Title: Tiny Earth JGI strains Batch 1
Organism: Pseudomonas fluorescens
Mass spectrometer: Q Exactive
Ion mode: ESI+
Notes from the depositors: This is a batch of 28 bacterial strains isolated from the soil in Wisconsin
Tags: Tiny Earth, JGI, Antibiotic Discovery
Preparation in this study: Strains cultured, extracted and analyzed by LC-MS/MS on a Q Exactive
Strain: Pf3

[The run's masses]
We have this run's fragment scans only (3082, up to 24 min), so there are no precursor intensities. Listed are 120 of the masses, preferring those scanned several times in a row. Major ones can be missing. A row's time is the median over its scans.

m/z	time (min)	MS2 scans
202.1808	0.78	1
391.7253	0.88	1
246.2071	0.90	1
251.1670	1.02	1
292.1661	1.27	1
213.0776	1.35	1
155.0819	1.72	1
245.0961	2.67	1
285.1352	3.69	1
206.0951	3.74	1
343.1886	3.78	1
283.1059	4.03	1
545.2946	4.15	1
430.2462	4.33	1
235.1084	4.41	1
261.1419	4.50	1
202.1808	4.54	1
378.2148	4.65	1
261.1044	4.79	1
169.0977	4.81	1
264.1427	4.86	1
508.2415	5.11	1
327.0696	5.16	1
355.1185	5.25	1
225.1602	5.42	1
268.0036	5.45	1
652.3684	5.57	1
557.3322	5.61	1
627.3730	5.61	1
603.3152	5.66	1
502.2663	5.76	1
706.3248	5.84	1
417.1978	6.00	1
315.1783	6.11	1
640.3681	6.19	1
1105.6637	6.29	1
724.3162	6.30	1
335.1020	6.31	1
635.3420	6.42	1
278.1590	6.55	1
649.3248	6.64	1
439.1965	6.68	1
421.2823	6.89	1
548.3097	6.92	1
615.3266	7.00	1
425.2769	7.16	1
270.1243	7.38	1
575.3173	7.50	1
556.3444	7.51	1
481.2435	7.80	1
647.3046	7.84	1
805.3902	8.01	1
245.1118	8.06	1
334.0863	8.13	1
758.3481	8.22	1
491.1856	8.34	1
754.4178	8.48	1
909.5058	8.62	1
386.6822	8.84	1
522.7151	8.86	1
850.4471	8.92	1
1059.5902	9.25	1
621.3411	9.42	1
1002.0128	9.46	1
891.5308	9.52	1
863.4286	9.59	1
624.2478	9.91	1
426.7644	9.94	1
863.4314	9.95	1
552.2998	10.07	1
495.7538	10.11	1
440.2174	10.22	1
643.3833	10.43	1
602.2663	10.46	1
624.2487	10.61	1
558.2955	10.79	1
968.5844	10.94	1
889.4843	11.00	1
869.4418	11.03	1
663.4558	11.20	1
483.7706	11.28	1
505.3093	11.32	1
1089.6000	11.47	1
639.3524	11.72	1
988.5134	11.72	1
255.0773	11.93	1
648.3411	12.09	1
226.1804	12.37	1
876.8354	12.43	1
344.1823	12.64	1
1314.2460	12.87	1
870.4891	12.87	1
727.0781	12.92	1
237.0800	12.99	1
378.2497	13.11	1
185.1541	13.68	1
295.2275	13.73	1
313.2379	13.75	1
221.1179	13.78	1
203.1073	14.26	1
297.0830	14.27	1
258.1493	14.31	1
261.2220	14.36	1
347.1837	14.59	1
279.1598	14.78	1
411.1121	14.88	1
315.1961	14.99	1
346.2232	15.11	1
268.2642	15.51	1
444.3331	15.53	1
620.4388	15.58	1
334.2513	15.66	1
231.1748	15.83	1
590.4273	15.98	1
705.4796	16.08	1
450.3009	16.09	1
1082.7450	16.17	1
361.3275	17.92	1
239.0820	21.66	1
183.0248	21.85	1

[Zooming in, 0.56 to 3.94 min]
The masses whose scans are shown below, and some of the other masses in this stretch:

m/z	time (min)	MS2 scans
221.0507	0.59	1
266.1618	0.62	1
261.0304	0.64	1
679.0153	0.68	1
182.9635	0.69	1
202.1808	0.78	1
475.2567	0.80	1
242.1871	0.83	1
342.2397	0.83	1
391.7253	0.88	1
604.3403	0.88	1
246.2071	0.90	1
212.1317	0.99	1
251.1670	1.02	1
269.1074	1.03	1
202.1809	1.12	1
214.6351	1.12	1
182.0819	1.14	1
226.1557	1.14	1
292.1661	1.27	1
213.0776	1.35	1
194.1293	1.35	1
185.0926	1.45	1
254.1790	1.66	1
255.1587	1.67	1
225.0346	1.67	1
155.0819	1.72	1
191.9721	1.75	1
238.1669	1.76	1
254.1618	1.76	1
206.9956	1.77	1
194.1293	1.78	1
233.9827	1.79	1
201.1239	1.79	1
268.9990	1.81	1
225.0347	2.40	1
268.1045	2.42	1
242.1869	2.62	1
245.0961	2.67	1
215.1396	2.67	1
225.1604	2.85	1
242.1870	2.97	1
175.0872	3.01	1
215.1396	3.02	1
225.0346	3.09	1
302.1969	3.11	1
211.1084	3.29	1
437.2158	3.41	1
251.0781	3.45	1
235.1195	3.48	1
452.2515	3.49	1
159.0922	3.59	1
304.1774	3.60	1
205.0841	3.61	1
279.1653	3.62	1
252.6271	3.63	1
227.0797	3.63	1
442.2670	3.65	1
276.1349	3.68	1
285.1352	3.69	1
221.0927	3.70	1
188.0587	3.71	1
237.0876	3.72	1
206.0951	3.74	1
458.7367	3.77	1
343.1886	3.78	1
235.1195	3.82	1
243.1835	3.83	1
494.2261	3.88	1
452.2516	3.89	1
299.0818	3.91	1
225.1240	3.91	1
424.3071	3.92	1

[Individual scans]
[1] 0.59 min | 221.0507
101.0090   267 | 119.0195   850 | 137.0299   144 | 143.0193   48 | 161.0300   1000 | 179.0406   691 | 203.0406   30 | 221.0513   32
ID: Mass differences fit C2H2O to 179.0406, C2H4O2 to 161.0300.

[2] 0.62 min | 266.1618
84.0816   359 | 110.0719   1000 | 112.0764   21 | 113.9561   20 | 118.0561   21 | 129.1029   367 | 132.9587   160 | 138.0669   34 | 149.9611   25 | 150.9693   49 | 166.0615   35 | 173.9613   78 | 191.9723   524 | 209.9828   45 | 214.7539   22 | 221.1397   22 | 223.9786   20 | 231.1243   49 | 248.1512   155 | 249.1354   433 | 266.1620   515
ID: Mass differences fit NH3 to 249.1354, H2O to 248.1512. Assigned ions: 249.1354 C12H17N4O2+, 110.0719 C5H8N3+. Ion C12H20N5O2+, likely [M+H]+ of C12H19N5O2; structure open. Class: Carboxylic acids and derivatives.
Chance of each structure for C12H19N5O2 [M+H]+: NCCCCC1NC(=O)C(Cc2cnc[nH]2)NC1=O (in silico) (15%); other (85%)

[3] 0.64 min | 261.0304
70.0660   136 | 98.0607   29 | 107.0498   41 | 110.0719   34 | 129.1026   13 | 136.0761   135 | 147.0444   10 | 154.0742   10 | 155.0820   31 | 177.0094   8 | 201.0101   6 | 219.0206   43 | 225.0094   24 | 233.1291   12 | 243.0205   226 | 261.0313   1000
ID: Mass differences fit H2O to 243.0205, 2 H2O to 225.0094, C2H2O to 219.0206. Fragments with one fitting formula: 110.0719 C5H8N3+, 107.0498 C7H7O+, 98.0607 C5H8NO+.

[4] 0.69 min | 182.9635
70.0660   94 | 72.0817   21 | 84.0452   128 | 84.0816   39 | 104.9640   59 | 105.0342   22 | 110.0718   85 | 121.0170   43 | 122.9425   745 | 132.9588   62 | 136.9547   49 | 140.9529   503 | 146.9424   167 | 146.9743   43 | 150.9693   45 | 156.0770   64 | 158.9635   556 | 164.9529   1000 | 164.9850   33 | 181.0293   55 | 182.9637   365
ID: Reads as inorganic or metal-containing ion.

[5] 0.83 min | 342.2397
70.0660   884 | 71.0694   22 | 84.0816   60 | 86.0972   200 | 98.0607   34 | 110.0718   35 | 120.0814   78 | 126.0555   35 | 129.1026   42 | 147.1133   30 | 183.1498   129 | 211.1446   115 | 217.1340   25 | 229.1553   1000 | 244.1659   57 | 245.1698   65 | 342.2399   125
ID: Fragments: 229.1553 C11H21N2O3+, 86.0972 C5H12N+, 70.0660 C4H8N+. Ion C17H32N3O4+, likely [M+H]+ of C17H31N3O4; structure open. Class: Carboxylic acids and derivatives.
Chance of each structure for C17H31N3O4 [M+H]+: diprotin A, CCC(C)C(N)C(=O)N1CCCC1C(=O)NC(C(=O)O)C(C)CC (13%); Ile-Leu-Pro, CCC(C)C(N)C(=O)NC(CC(C)C)C(=O)N1CCCC1C(=O)O (5%); Ile-Ile-Pro, CCC(C)C(N)C(=O)NC(C(=O)N1CCCC1C(=O)O)C(C)CC (4%); other (78%)

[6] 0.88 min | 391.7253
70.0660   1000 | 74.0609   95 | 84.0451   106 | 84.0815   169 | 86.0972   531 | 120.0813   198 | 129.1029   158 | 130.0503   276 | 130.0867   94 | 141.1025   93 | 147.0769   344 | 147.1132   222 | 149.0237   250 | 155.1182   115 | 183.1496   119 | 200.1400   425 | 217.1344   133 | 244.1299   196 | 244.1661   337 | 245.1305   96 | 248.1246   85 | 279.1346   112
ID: Fragments with one fitting formula: 147.1132 C6H15N2O2+, 147.0769 C5H11N2O3+, 130.0503 C5H8NO3+, 120.0813 C8H10N+, 86.0972 C5H12N+. Often a marker: 120.0813 (phenylalanine immonium), 86.0972 (leucine or isoleucine immonium); isomers are possible.

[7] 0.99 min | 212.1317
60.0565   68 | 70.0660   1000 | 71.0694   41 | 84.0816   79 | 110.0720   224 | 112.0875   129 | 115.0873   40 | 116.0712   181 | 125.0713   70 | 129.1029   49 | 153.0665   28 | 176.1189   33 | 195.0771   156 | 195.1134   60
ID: No confident match or formula.

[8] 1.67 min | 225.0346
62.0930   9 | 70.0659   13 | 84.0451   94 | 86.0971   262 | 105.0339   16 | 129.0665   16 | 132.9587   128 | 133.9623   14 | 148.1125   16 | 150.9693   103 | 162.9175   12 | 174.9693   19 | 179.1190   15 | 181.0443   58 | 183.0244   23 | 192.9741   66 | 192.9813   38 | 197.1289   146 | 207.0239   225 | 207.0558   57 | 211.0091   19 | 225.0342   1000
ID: Mass differences fit H2O to 207.0239, CO2 to 181.0443. Fragments with one fitting formula: 84.0451 C4H6NO+. Often a marker: 84.0451 (glutamate or glutamine fragment); isomers are possible.

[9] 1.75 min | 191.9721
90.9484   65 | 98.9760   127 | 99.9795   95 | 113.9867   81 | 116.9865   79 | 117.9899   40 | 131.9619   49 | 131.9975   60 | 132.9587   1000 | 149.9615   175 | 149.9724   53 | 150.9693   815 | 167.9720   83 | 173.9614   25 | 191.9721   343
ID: Reads as inorganic or metal-containing ion.

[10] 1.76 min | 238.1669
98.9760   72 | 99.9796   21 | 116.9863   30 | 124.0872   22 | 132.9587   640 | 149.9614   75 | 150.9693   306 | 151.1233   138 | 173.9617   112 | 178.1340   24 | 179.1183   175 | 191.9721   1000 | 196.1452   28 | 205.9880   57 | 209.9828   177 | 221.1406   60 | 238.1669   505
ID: Ion formula probably C11H20N5O+. The call may need more than this one scan. Some main peaks are unassigned, so the spectrum may be mixed.

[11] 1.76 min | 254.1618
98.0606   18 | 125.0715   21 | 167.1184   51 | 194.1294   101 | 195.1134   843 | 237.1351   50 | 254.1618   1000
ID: Assigned product ions: 237.1351 C11H17N4O2+, 195.1134 C10H15N2O2+, 194.1294 C10H16N3O+, 167.1184 C9H15N2O+. [M+H]+ of C11H19N5O2; a weak lead is Verpacamide A, NC(N)=NCCCC1NC(=O)C2CCCN2C1=O or something close to it. Class: Carboxylic acids and derivatives.

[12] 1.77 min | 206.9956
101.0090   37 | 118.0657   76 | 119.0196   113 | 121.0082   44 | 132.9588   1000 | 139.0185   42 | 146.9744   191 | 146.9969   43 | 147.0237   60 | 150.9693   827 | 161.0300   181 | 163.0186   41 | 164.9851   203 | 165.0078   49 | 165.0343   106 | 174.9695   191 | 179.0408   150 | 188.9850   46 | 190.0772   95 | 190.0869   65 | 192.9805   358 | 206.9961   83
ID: Mass differences fit CH4O to 174.9695, C2H2O to 164.9851, C2H4O2 to 146.9744.

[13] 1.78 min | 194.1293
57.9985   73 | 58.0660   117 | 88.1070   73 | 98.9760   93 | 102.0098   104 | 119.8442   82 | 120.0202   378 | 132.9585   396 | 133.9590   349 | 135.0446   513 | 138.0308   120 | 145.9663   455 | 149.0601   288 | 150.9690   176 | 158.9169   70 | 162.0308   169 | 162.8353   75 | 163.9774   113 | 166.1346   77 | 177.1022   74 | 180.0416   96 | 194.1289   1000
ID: Mass differences fit NH3 to 177.1022, CO to 166.1346. Ion formula probably C10H16N3O+. The call may need more than this one scan. Some main peaks are unassigned, so the spectrum may be mixed.

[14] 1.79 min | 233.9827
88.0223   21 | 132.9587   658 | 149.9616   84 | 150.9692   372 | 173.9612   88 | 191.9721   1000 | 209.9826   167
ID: Reads as inorganic or metal-containing ion.

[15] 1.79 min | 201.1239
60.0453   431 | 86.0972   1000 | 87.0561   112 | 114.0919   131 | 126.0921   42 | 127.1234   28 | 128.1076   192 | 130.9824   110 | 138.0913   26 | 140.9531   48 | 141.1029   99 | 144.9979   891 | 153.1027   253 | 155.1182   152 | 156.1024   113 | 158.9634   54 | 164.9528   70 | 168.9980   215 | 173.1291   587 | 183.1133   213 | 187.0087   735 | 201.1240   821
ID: Mass differences fit H2O to 183.1133, CO to 173.1291, CH3NO to 156.1024, CH2O2 to 155.1182. Ion formula probably C9H17N2O3+. May be an in-source fragment.

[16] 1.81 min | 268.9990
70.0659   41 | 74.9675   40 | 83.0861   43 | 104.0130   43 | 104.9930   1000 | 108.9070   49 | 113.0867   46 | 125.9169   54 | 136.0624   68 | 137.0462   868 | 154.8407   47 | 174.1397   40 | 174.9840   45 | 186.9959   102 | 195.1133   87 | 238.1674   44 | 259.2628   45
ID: Probably not a sample metabolite as such: salt cluster ion, C6H9O6Na4+. This scan alone may not settle the call.

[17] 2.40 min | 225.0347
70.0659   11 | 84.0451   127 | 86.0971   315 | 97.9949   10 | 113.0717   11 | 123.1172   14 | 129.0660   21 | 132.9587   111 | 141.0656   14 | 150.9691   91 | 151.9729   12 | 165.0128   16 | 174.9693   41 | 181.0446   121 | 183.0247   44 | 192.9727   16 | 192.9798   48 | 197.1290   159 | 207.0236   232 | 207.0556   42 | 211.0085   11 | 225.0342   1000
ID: Mass differences fit H2O to 207.0236, C2H2O to 183.0247, CO2 to 181.0446. Fragments with one fitting formula: 84.0451 C4H6NO+. Often a marker: 84.0451 (glutamate or glutamine fragment); isomers are possible.

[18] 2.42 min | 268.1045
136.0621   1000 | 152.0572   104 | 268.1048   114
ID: Mass differences fit C5H8O4 to 136.0621. Assigned ions: 152.0572 C5H6N5O+, 136.0621 C5H6N5+. Tentatively Adenosine, Nc1ncnc2c1ncn2C1OC(CO)C(O)C1O (C10H13N5O4, [M+H]+).
Chance of each structure for C10H13N5O4 [M+H]+: Adenosine, Nc1ncnc2c1ncn2C1OC(CO)C(O)C1O (58%); other (42%)

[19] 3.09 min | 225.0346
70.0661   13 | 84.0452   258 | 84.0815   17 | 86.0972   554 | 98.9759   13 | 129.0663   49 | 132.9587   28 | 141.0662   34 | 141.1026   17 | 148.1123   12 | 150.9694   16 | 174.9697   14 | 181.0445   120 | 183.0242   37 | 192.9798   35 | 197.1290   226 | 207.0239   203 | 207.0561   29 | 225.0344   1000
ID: Mass differences fit H2O to 207.0239, CO2 to 181.0445. Fragments with one fitting formula: 84.0452 C4H6NO+. Often a marker: 84.0452 (glutamate or glutamine fragment); isomers are possible.

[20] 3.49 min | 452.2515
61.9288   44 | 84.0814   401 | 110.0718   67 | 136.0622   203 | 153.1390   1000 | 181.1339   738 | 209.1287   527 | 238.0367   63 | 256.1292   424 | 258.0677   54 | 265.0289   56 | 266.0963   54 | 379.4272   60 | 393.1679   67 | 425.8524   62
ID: Fragments with one fitting formula: 153.1390 C9H17N2+, 136.0622 C5H6N5+, 110.0718 C5H8N3+, 84.0814 C5H10N+. Often a marker: 136.0622 (protonated adenine), 84.0814 (lysine or pipecolate immonium); isomers are possible. Ranked ion formulas (unconfirmed): C21H34N5O6+ 0.18.

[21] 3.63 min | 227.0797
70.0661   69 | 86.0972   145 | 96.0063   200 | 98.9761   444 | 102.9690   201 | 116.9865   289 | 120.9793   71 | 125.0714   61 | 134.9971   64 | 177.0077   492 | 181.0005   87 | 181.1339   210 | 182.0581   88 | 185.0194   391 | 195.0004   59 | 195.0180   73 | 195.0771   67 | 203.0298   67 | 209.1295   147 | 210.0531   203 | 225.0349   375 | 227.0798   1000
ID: Mass differences fit NH3 to 210.0531, CH3NO to 182.0581. Fragment formulas: 210.0531 C11H9NNaO2+, 96.0063 C2H3NNaO2+. Ion formula C11H12N2NaO2+; adduct and structure open. Some main peaks are unassigned, so the spectrum may be mixed.

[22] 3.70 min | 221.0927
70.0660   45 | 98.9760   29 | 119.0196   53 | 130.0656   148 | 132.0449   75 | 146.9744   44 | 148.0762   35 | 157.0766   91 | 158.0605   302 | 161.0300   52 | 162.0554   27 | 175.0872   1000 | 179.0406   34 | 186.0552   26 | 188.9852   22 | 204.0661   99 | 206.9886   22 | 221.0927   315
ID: Mass differences fit CH2O2 to 175.0872. Assigned ions: 204.0661 C11H10NO3+, 175.0872 C10H11N2O+, 158.0605 C10H8NO+, 130.0656 C9H8N+. Tentatively Oxindolylalanine, NC(CC1C(=O)Nc2ccccc21)C(=O)O (C11H12N2O3, [M+H]+).
Chance of each structure for C11H12N2O3 [M+H]+: Oxindolylalanine, NC(CC1C(=O)Nc2ccccc21)C(=O)O (63%); O=C(O)C1CC2c3ccccc3NOC2N1 (4%); 2-(3-amino-2-oxo-3,4-dihydro-1H-quinolin-4-yl)acetic acid, NC1C(=O)Nc2ccccc2C1CC(=O)O (4%); O=C(O)C1CC2(O)c3ccccc3NC2N1 (3%); other (26%)

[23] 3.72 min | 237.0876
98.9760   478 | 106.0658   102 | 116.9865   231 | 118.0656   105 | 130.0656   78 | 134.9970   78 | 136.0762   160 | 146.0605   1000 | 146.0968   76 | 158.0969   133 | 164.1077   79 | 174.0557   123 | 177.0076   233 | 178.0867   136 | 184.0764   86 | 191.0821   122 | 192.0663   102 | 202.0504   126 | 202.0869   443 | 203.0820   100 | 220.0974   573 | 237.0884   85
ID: Mass differences fit H2O + NH3 to 202.0504, CH3NO to 192.0663, CH2O2 to 191.0821. Peaks explained: 178.0867 C10H12NO2+, 146.0605 C9H8NO+, 136.0762 C8H10NO+. Likely Formylkynurenine, NC(CC(=O)c1ccccc1NC=O)C(=O)O or a close isomer (C11H12N2O4, [M+H]+).

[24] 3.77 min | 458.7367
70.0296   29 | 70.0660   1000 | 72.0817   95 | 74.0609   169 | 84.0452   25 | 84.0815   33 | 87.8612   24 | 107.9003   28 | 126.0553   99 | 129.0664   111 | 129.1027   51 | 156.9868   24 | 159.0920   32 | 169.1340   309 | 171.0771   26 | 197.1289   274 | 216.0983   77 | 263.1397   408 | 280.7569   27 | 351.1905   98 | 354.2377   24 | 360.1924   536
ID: Fragments with one fitting formula: 169.1340 C9H17N2O+, 129.1027 C6H13N2O+, 129.0664 C5H9N2O2+, 126.0553 C6H8NO2+.

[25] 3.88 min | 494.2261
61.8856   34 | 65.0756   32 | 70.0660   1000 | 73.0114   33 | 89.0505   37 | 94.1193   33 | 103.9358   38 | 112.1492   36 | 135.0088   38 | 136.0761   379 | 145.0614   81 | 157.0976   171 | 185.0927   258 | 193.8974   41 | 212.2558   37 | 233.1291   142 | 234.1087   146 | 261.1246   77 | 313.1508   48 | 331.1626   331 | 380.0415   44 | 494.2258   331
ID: Assigned ions: 136.0761 C8H10NO+, 70.0660 C4H8N+. Likely CC(NC(=O)CNC(=O)C(CO)NC(=O)C1CCCN1C(=O)C(N)Cc1ccc(O)cc1)C(=O)O or a close isomer (C22H31N5O8, [M+H]+). Class: Polypeptides.

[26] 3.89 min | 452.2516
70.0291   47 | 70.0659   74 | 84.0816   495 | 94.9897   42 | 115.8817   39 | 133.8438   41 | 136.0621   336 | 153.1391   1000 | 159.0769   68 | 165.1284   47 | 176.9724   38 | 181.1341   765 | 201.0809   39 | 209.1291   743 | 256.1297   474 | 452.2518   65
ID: Fragments with one fitting formula: 159.0769 C6H11N2O3+, 153.1391 C9H17N2+, 136.0621 C5H6N5+, 84.0816 C5H10N+. Often a marker: 136.0621 (protonated adenine), 84.0816 (lysine or pipecolate immonium); isomers are possible. Ranked ion formulas (unconfirmed): C21H34N5O6+ 0.27.

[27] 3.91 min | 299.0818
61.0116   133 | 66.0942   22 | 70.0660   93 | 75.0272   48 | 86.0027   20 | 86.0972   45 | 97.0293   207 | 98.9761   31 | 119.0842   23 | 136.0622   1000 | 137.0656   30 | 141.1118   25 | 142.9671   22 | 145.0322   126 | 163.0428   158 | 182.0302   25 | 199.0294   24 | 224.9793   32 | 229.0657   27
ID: Assigned ions: 163.0428 C6H11O3S+, 145.0322 C6H9O2S+, 97.0293 C5H5O2+, 61.0116 C2H5S+. Ion formula C11H15N4O4S+; adduct and structure open.

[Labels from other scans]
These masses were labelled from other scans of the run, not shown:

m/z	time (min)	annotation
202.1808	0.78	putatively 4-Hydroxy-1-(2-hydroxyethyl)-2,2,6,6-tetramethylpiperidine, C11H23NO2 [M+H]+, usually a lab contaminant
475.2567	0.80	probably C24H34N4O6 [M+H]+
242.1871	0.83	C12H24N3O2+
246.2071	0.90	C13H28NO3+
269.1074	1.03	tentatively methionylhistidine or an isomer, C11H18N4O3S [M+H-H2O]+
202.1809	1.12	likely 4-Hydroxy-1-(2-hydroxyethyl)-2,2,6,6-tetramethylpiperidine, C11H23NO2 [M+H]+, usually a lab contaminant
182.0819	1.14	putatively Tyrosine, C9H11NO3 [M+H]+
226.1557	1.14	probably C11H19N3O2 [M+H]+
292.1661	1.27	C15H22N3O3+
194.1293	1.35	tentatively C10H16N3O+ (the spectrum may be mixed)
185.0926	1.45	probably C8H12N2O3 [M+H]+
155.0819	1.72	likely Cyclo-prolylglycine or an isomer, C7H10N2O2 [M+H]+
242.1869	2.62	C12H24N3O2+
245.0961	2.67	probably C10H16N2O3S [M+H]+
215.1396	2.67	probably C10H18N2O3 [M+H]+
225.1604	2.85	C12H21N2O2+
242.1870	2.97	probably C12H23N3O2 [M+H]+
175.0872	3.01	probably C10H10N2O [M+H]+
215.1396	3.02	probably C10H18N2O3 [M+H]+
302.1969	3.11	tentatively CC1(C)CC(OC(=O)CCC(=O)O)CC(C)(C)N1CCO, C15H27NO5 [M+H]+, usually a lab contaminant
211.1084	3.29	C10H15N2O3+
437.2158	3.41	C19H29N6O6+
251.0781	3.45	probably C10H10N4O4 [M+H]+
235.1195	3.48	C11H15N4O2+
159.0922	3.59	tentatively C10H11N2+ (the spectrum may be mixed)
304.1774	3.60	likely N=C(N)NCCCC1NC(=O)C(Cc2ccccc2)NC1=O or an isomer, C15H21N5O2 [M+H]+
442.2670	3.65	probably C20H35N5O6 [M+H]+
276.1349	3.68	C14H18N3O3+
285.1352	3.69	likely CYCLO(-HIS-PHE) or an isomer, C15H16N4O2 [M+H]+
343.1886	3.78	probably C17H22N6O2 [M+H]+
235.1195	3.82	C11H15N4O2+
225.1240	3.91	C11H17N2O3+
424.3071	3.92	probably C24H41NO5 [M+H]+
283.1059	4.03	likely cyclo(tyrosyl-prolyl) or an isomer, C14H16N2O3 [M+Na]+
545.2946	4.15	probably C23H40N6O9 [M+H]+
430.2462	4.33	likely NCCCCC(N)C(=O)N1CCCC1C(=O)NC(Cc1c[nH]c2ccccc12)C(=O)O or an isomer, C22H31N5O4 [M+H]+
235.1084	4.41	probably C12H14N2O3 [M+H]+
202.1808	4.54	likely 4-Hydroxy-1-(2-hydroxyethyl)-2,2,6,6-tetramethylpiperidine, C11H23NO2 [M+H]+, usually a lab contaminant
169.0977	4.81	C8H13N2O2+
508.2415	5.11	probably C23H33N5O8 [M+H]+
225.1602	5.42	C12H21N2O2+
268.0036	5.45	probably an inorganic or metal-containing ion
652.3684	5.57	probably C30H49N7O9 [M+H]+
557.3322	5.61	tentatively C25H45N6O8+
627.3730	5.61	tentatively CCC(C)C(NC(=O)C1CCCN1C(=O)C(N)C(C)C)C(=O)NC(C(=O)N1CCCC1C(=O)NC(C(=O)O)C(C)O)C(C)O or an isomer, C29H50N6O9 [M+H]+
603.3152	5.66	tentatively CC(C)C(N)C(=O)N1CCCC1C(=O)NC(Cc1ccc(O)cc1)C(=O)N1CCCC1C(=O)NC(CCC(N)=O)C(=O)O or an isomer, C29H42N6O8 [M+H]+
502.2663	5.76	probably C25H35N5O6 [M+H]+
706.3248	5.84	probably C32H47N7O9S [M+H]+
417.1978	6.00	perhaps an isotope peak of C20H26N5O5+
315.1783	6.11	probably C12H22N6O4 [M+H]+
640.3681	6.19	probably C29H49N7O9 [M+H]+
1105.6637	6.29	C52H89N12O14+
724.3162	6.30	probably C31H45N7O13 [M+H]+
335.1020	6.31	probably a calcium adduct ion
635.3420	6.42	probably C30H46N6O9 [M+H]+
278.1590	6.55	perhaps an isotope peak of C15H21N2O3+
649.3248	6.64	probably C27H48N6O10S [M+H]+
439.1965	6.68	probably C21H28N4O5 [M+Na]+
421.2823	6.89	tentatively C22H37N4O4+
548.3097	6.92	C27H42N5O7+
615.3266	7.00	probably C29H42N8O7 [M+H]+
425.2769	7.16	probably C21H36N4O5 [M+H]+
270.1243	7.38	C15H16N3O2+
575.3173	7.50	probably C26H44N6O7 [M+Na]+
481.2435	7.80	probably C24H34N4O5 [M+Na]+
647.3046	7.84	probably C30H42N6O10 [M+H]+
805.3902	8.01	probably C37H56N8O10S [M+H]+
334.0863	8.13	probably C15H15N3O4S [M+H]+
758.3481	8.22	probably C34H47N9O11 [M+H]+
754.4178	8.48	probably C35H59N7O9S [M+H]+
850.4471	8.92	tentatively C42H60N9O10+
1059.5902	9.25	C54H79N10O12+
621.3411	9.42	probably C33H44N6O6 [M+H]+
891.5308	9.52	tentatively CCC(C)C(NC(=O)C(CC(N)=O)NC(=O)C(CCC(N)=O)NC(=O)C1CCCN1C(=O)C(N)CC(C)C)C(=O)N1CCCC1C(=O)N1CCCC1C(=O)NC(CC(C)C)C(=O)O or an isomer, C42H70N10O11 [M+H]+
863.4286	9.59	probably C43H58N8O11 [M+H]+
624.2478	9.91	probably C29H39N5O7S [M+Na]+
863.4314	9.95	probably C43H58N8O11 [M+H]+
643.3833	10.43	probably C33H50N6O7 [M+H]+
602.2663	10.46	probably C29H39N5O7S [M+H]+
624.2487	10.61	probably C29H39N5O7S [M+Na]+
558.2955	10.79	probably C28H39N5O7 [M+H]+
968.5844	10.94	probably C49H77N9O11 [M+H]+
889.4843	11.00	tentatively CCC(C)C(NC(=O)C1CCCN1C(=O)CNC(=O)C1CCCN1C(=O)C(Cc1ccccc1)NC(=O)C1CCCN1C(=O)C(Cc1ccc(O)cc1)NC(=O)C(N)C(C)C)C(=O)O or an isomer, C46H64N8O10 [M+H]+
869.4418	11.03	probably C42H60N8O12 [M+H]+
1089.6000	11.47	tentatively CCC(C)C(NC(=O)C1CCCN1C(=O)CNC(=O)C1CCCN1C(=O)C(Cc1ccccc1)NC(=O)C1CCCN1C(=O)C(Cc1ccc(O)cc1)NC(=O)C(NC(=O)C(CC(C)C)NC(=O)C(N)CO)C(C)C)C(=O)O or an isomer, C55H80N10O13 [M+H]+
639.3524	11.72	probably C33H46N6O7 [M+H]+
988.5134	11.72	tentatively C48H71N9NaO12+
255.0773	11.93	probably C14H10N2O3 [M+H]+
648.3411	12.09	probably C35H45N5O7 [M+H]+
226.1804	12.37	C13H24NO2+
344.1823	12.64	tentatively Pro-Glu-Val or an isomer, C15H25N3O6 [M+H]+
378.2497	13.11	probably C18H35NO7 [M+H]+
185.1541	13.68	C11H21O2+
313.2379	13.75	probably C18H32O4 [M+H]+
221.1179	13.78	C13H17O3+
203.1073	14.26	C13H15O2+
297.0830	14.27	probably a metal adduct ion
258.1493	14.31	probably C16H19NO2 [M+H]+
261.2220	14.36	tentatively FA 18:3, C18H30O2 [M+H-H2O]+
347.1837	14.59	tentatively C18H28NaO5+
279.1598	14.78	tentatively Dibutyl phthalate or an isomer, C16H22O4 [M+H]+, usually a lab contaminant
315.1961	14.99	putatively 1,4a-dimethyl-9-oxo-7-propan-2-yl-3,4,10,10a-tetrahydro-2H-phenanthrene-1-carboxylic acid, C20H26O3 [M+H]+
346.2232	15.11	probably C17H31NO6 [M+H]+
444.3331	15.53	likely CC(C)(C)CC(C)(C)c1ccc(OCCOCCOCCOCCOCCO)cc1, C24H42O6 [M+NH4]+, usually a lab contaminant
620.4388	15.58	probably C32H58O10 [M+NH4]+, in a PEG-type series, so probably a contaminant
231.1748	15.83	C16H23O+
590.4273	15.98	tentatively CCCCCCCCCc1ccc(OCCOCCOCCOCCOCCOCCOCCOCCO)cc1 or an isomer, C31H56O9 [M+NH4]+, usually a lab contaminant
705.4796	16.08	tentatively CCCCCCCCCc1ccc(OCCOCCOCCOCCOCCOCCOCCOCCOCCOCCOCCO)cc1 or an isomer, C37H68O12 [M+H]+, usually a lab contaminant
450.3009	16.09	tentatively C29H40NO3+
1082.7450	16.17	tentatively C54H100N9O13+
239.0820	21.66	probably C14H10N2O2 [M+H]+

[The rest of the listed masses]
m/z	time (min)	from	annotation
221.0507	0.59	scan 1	no label
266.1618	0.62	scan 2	probably C12H19N5O2 [M+H]+
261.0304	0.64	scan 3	no label
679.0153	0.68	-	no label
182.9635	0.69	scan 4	probably an inorganic or metal-containing ion
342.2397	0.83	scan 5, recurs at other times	probably C17H31N3O4 [M+H]+ (perhaps background, or a peak's tail)
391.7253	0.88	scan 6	no label
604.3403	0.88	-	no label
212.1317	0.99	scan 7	no label
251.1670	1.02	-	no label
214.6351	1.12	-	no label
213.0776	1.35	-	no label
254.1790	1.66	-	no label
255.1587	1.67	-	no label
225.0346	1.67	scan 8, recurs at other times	no label (perhaps background, or a peak's tail)
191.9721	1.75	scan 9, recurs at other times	probably an inorganic or metal-containing ion (perhaps background, or a peak's tail)
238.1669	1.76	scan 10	tentatively C11H20N5O+ (the spectrum may be mixed)
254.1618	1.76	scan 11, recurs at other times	tentatively Verpacamide A or an isomer, C11H19N5O2 [M+H]+ (perhaps background, or a peak's tail)
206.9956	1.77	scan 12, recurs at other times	no label (perhaps background, or a peak's tail)
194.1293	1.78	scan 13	tentatively C10H16N3O+ (the spectrum may be mixed)
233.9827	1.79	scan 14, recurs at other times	probably an inorganic or metal-containing ion (perhaps background, or a peak's tail)
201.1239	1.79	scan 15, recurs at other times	tentatively C9H17N2O3+ (perhaps background, or a peak's tail)
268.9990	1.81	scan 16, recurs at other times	probably a salt cluster ion (perhaps background, or a peak's tail)
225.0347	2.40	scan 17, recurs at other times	no label (perhaps background, or a peak's tail)
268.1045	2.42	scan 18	tentatively Adenosine, C10H13N5O4 [M+H]+
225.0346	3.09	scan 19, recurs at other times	no label (perhaps background, or a peak's tail)
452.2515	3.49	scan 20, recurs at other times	no label (perhaps background, or a peak's tail)
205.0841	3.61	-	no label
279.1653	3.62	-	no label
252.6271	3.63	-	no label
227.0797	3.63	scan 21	probably C11H12N2NaO2+ (the spectrum may be mixed)
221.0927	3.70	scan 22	tentatively Oxindolylalanine, C11H12N2O3 [M+H]+
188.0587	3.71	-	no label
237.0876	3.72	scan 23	likely Formylkynurenine or an isomer, C11H12N2O4 [M+H]+
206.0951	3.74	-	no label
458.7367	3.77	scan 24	no label
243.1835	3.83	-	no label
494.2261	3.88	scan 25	likely CC(NC(=O)CNC(=O)C(CO)NC(=O)C1CCCN1C(=O)C(N)Cc1ccc(O)cc1)C(=O)O or an isomer, C22H31N5O8 [M+H]+
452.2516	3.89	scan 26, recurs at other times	no label (perhaps background, or a peak's tail)
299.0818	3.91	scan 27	probably C11H15N4O4S+
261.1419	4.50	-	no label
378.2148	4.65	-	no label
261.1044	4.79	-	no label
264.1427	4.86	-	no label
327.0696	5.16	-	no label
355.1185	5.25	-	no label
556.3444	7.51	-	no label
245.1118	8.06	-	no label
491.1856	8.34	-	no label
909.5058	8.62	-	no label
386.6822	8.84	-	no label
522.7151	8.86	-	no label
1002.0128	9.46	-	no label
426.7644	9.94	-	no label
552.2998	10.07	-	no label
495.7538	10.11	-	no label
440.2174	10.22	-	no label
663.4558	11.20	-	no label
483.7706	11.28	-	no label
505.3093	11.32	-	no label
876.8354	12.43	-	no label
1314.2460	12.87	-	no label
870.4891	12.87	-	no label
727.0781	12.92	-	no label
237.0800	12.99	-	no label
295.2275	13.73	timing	probably [M+H-H2O]+ of the molecule that gives 313.2379 (C18H32O4)
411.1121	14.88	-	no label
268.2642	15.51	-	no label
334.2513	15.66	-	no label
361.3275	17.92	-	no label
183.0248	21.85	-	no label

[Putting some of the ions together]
- At 13.75 min, 2 masses probably come from one molecule, C18H32O4: 313.2379 [M+H]+ and 295.2275 [M+H-H2O]+.